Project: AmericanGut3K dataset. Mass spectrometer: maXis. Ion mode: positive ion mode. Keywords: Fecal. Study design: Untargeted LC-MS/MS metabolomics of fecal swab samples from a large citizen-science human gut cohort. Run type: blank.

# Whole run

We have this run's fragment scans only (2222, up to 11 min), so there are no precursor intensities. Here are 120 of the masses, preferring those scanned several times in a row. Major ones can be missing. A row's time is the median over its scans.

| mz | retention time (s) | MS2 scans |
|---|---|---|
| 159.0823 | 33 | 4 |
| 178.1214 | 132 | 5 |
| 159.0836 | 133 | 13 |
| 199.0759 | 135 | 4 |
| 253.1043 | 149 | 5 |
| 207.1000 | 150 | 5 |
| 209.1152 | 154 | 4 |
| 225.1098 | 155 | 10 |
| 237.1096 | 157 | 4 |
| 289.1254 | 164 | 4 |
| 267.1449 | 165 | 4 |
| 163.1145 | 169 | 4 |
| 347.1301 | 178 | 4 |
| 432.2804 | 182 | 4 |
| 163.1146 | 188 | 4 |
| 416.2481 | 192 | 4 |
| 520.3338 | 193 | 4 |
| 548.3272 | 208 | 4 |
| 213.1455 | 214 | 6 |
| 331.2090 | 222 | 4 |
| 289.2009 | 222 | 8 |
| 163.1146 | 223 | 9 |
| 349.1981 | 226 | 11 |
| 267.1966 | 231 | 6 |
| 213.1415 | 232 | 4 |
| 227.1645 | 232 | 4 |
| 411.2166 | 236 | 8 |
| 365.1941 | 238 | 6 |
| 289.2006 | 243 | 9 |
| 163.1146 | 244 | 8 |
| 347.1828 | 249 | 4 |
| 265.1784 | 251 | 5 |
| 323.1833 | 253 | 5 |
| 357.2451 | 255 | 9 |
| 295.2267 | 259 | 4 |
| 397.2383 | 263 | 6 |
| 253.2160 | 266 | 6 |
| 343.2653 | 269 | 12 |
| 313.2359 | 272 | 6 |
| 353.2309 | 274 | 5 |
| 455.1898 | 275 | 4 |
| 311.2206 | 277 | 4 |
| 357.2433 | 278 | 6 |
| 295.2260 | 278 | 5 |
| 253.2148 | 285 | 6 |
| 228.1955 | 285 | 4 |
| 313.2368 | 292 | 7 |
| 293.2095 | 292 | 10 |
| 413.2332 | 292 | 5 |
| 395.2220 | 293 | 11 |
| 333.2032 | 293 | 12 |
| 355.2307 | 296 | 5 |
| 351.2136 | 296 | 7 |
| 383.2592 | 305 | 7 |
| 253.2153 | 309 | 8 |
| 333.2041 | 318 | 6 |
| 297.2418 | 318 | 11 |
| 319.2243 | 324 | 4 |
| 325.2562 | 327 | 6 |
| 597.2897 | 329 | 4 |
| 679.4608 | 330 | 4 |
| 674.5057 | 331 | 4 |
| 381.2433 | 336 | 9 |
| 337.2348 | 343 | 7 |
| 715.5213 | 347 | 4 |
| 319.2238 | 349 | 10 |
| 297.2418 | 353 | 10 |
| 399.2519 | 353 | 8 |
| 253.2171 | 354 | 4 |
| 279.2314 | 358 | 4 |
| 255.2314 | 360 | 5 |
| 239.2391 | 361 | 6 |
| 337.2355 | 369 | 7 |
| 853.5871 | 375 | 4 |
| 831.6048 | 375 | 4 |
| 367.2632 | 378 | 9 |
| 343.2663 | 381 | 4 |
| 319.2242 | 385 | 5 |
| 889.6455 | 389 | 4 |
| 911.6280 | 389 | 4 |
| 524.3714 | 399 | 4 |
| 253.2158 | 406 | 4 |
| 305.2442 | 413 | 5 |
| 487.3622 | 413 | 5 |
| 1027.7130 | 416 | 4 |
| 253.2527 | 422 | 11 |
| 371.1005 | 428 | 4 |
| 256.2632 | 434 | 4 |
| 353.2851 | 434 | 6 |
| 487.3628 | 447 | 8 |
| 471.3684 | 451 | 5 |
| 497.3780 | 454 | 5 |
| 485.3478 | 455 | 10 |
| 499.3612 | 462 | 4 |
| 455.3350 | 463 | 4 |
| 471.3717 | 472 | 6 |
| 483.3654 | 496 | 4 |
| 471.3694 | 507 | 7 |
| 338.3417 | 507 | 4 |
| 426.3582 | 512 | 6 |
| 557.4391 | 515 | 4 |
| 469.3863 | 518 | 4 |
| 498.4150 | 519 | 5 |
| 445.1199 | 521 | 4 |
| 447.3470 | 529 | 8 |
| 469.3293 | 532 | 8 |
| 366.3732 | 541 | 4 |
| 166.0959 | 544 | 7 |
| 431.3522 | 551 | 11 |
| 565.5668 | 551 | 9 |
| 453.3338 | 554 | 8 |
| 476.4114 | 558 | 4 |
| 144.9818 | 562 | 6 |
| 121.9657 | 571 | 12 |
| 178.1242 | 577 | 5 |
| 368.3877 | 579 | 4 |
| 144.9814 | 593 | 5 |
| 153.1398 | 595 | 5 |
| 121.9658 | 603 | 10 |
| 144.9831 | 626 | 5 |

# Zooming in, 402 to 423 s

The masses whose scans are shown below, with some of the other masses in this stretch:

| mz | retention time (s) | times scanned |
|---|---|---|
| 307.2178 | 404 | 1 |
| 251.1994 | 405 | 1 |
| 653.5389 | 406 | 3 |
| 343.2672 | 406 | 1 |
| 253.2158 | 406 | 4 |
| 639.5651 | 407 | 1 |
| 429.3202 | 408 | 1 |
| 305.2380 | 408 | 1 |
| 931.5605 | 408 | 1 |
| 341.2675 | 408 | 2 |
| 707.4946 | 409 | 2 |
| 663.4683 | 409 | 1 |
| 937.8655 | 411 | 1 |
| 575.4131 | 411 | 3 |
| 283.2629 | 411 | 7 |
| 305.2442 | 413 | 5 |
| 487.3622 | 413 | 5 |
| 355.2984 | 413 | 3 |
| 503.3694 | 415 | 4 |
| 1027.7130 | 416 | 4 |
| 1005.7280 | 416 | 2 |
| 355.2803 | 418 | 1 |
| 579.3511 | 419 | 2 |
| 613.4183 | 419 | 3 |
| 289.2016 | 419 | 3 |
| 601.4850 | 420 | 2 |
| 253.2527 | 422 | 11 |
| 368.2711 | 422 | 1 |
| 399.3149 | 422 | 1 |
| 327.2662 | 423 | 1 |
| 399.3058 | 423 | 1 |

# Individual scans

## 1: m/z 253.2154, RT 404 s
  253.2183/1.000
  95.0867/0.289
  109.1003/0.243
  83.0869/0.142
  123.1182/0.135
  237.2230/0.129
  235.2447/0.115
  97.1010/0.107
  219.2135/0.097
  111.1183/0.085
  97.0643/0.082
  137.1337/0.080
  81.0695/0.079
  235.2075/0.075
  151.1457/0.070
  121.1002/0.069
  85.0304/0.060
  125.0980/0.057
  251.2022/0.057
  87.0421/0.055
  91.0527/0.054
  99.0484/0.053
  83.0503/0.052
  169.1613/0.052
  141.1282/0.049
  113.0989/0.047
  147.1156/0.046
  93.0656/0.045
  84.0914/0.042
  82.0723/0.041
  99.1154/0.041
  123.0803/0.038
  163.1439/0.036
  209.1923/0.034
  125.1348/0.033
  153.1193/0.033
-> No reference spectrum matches. Formula: undetermined. By mass alone: 121.1002 C9H13+, 109.1003 C8H13+, 97.1010 C7H13+, 81.0695 C6H9+.

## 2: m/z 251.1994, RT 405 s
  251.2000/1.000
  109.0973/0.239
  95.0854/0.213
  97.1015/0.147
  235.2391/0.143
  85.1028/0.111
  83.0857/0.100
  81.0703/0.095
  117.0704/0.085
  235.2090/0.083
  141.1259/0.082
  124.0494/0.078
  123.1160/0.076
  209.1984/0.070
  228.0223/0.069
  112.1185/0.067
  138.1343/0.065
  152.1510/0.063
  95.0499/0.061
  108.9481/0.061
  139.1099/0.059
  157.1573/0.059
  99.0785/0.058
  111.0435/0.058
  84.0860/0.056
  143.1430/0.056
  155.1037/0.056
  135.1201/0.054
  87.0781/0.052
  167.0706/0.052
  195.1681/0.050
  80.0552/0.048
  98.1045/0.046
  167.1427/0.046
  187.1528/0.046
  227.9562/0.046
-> Best ion formula, uncertain: C16H27O2+. Possibly formed in the source.

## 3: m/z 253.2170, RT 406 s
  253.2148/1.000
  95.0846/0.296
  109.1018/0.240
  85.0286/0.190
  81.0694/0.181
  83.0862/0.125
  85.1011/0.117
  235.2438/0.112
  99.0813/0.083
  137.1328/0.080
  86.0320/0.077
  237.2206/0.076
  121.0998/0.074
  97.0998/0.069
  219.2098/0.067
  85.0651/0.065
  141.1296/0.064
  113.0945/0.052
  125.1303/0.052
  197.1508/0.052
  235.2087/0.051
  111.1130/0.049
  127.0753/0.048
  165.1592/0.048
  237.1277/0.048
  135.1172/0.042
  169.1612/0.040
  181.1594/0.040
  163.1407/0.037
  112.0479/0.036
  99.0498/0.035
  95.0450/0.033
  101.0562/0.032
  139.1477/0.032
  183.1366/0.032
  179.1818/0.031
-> The ion is C16H29O2+.
Annotated peaks:
  81.0694: C6H9+
  83.0862: C6H11+
  85.0286: C4H5O2+
  85.0651: C5H9O+
  85.1011: C6H13+
  95.0846: C7H11+
  99.0813: C6H11O+
  109.1018: C8H13+
  127.0753: C7H11O2+
  135.1172: C10H15+
  137.1328: C10H17+
  139.1477: C10H19+
  181.1594: C12H21O+ (loss of C4H8O)
  183.1366: C11H19O2+ (loss of C5H10)
  253.2148: C16H29O2+ precursor

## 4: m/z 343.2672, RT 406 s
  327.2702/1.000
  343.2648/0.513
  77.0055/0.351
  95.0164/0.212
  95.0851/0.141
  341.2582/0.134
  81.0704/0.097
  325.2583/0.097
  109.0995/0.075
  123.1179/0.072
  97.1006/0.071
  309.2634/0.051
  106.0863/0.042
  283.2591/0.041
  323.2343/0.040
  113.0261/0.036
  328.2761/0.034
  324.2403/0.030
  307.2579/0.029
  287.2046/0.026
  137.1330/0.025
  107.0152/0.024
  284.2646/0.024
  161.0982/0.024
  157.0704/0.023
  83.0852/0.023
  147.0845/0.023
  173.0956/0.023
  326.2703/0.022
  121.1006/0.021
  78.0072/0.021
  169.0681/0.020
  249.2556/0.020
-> Best ion formula, uncertain: C20H39O2S+.

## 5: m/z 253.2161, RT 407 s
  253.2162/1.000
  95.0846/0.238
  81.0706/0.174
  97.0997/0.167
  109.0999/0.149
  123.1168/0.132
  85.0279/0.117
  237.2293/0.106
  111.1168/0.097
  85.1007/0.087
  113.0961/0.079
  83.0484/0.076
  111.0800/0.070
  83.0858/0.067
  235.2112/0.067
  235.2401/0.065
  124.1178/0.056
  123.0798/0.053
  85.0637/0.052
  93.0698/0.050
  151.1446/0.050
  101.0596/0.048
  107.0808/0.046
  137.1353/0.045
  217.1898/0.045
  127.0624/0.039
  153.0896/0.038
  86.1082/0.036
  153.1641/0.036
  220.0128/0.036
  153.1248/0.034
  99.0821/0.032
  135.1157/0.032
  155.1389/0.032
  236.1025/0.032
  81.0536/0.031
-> The ion is C16H29O2+.
Annotated peaks:
  81.0706: C6H9+
  83.0484: C5H7O+
  83.0858: C6H11+
  85.0279: C4H5O2+
  85.0637: C5H9O+
  85.1007: C6H13+
  93.0698: C7H9+
  95.0846: C7H11+
  101.0596: C5H9O2+
  109.0999: C8H13+
  111.0800: C7H11O+
  111.1168: C8H15+
  113.0961: C7H13O+
  123.0798: C8H11O+
  123.1168: C9H15+
  135.1157: C10H15+
  153.1641: C11H21+
  253.2162: C16H29O2+ precursor

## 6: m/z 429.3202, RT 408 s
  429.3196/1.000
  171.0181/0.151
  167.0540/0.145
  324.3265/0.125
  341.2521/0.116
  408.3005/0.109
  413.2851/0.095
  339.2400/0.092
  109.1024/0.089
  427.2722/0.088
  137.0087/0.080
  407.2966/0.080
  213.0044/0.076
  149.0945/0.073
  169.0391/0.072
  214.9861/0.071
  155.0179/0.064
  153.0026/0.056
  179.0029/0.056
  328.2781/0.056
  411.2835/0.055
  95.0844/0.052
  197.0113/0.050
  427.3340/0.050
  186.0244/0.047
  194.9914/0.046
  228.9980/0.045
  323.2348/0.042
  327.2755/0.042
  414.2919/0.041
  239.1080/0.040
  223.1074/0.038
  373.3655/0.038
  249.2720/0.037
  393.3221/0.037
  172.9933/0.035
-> Best ion formula, uncertain: C24H45O6+. A better scan would help confirm this.

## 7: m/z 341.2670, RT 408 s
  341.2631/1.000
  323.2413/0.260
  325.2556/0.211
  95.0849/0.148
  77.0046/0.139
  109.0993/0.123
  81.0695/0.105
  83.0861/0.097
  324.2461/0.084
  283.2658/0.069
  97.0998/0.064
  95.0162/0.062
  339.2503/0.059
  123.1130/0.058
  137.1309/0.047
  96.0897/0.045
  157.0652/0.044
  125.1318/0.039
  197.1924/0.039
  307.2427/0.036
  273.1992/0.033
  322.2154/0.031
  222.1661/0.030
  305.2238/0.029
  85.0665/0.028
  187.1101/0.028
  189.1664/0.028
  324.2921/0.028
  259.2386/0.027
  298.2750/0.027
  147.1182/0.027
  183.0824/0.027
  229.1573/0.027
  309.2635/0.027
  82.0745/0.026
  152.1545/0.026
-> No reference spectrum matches. Formula: undetermined. By mass alone: 125.1318 C9H17+, 95.0849 C7H11+, 83.0861 C6H11+, 81.0695 C6H9+.

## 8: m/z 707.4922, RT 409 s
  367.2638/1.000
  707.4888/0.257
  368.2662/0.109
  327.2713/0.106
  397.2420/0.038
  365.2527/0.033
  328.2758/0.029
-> Best ion formula, uncertain: C35H72NaO12+. This ion alone may not settle the call.
Annotated peaks:
  367.2638: C25H35O2+
  707.4888: C35H72NaO12+ precursor

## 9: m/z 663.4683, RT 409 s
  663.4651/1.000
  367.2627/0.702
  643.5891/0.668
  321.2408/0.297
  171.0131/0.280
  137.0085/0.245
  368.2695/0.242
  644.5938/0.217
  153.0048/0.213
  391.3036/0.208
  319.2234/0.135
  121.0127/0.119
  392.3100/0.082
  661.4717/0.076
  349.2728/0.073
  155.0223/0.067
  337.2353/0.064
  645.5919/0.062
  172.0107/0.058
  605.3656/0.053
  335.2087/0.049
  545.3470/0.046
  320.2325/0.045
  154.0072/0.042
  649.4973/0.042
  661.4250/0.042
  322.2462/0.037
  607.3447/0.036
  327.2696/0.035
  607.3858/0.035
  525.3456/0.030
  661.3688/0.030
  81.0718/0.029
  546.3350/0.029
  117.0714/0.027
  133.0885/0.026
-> Best ion formula, uncertain: C33H68NaO11+. This ion alone may not settle the call.

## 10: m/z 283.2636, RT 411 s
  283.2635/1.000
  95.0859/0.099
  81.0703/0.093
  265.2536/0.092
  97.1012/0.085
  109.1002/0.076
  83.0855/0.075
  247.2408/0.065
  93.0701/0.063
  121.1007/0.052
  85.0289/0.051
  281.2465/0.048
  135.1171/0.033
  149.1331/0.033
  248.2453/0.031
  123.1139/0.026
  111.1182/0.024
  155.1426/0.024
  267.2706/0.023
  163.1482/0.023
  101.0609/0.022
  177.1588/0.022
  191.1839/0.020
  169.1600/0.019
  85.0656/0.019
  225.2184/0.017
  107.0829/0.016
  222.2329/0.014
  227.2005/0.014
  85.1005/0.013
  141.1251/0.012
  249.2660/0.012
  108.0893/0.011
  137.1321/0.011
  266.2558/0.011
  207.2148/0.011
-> The ion is C18H35O2+. Class: Fatty Acyls.
Annotated peaks:
  81.0703: C6H9+
  83.0855: C6H11+
  85.0289: C4H5O2+
  85.0656: C5H9O+
  85.1005: C6H13+
  93.0701: C7H9+
  95.0859: C7H11+
  97.1012: C7H13+
  109.1002: C8H13+
  121.1007: C9H13+
  135.1171: C10H15+
  137.1321: C10H17+
  149.1331: C11H17+
  155.1426: C10H19O+
  227.2005: C14H27O2+ (loss of C4H8)
  247.2408: C18H31+ (loss of 2 H2O)
  265.2536: C18H33O+ (loss of H2O)
  283.2635: C18H35O2+ precursor

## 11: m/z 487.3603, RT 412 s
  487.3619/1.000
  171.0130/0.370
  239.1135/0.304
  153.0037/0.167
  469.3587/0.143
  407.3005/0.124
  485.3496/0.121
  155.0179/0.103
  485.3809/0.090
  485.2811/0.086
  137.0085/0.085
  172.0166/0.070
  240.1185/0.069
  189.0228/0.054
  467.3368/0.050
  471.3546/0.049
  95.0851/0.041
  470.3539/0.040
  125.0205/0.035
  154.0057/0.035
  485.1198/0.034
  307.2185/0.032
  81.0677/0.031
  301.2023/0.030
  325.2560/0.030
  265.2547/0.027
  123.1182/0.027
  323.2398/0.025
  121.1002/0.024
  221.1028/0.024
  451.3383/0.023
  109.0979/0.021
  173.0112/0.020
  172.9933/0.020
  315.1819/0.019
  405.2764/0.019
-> Best ion formula, uncertain: C25H52NaO7+. This ion alone may not settle the call.

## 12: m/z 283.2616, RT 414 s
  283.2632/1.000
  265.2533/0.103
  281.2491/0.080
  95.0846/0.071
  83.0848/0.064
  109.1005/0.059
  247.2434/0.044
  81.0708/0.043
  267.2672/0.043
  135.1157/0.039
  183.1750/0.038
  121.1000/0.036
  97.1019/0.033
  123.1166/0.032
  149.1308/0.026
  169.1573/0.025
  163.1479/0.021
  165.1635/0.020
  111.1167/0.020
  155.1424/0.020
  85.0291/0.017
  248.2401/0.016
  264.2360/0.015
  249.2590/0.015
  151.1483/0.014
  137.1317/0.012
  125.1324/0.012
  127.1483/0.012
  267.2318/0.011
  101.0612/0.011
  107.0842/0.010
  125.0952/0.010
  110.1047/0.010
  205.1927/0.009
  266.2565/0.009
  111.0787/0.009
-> C18H35O2+; most likely C18H34O2 as [M+H]+. No structure assigned.
Annotated peaks:
  83.0848: C6H11+
  85.0291: C4H5O2+
  95.0846: C7H11+
  97.1019: C7H13+
  109.1005: C8H13+
  111.1167: C8H15+
  121.1000: C9H13+
  123.1166: C9H15+
  125.0952: C8H13O+
  125.1324: C9H17+
  127.1483: C9H19+
  135.1157: C10H15+
  137.1317: C10H17+
  151.1483: C11H19+
  155.1424: C10H19O+
  165.1635: C12H21+
  169.1573: C11H21O+
  183.1750: C12H23O+
  265.2533: C18H33O+ (loss of H2O)
  267.2318: C17H31O2+ (loss of CH4)
  283.2632: C18H35O2+ precursor

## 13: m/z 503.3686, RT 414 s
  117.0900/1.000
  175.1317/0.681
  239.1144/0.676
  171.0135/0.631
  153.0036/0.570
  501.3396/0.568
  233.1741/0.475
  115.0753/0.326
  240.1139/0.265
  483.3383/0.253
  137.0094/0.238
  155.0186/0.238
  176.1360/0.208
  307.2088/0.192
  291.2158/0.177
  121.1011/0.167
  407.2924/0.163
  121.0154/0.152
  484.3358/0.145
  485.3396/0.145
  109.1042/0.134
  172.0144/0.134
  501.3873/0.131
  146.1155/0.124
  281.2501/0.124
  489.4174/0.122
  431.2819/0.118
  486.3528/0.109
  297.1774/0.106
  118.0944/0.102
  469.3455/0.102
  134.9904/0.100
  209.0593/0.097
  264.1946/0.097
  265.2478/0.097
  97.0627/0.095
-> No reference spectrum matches. Formula: undetermined. By mass alone: 121.1011 C9H13+, 115.0753 C6H11O2+.

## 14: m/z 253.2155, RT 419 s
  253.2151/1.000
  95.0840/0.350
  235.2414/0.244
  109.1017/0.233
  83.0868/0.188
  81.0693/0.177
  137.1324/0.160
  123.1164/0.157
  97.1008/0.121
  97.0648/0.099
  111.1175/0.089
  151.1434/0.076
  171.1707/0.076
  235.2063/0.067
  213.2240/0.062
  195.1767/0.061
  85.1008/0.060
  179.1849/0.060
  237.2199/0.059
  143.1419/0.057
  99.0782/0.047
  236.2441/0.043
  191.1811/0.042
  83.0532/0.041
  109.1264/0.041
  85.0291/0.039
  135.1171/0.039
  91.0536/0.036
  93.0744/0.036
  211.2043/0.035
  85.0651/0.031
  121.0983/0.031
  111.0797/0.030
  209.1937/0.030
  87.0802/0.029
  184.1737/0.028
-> The ion is C16H29O2+.

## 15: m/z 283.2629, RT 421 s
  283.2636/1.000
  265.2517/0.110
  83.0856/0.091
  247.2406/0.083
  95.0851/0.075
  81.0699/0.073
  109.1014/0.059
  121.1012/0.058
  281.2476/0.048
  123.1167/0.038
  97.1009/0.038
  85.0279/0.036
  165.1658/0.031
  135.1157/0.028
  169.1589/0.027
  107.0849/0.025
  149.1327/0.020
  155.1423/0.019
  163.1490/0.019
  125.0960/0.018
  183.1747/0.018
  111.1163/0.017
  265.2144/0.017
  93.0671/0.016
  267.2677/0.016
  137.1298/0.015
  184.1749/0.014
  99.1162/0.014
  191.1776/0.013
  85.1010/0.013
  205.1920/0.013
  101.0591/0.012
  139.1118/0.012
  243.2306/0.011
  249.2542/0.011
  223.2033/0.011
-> Likely the lipid FA 18:1 (C18H34O2, [M+H]+).
Annotated peaks:
  81.0699: C6H9+
  83.0856: C6H11+
  85.0279: C4H5O2+
  85.1010: C6H13+
  95.0851: C7H11+
  97.1009: C7H13+
  99.1162: C7H15+
  101.0591: C5H9O2+
  107.0849: C8H11+
  109.1014: C8H13+
  111.1163: C8H15+
  121.1012: C9H13+
  123.1167: C9H15+
  125.0960: C8H13O+
  135.1157: C10H15+
  139.1118: C9H15O+
  149.1327: C11H17+
  155.1423: C10H19O+
  169.1589: C11H21O+
  183.1747: C12H23O+
  243.2306: C15H31O2+ (loss of C3H4)
  247.2406: C18H31+ (loss of 2 H2O)
  265.2517: C18H33O+ (loss of H2O)
  283.2636: C18H35O2+ precursor

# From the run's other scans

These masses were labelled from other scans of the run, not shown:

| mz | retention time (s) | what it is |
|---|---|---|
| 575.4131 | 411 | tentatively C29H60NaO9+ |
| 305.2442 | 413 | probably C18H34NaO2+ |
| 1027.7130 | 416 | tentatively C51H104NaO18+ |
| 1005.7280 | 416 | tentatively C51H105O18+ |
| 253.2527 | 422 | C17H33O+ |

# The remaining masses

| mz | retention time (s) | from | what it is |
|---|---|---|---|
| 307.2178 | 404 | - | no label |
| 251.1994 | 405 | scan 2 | tentatively C16H27O2+ |
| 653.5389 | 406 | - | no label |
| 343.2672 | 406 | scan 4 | tentatively C20H39O2S+ |
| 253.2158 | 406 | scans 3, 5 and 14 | C16H29O2+ |
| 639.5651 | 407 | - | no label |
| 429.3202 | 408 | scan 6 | tentatively C24H45O6+ |
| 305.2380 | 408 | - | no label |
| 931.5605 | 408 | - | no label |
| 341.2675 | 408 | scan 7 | no label |
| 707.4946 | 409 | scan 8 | tentatively C35H72NaO12+ |
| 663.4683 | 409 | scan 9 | tentatively C33H68NaO11+ |
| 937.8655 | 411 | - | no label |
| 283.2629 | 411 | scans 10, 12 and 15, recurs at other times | likely FA 18:1, C18H34O2 [M+H]+ (perhaps background, or a peak's tail) |
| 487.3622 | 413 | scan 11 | tentatively C25H52NaO7+ |
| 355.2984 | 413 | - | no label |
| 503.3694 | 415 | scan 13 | no label |
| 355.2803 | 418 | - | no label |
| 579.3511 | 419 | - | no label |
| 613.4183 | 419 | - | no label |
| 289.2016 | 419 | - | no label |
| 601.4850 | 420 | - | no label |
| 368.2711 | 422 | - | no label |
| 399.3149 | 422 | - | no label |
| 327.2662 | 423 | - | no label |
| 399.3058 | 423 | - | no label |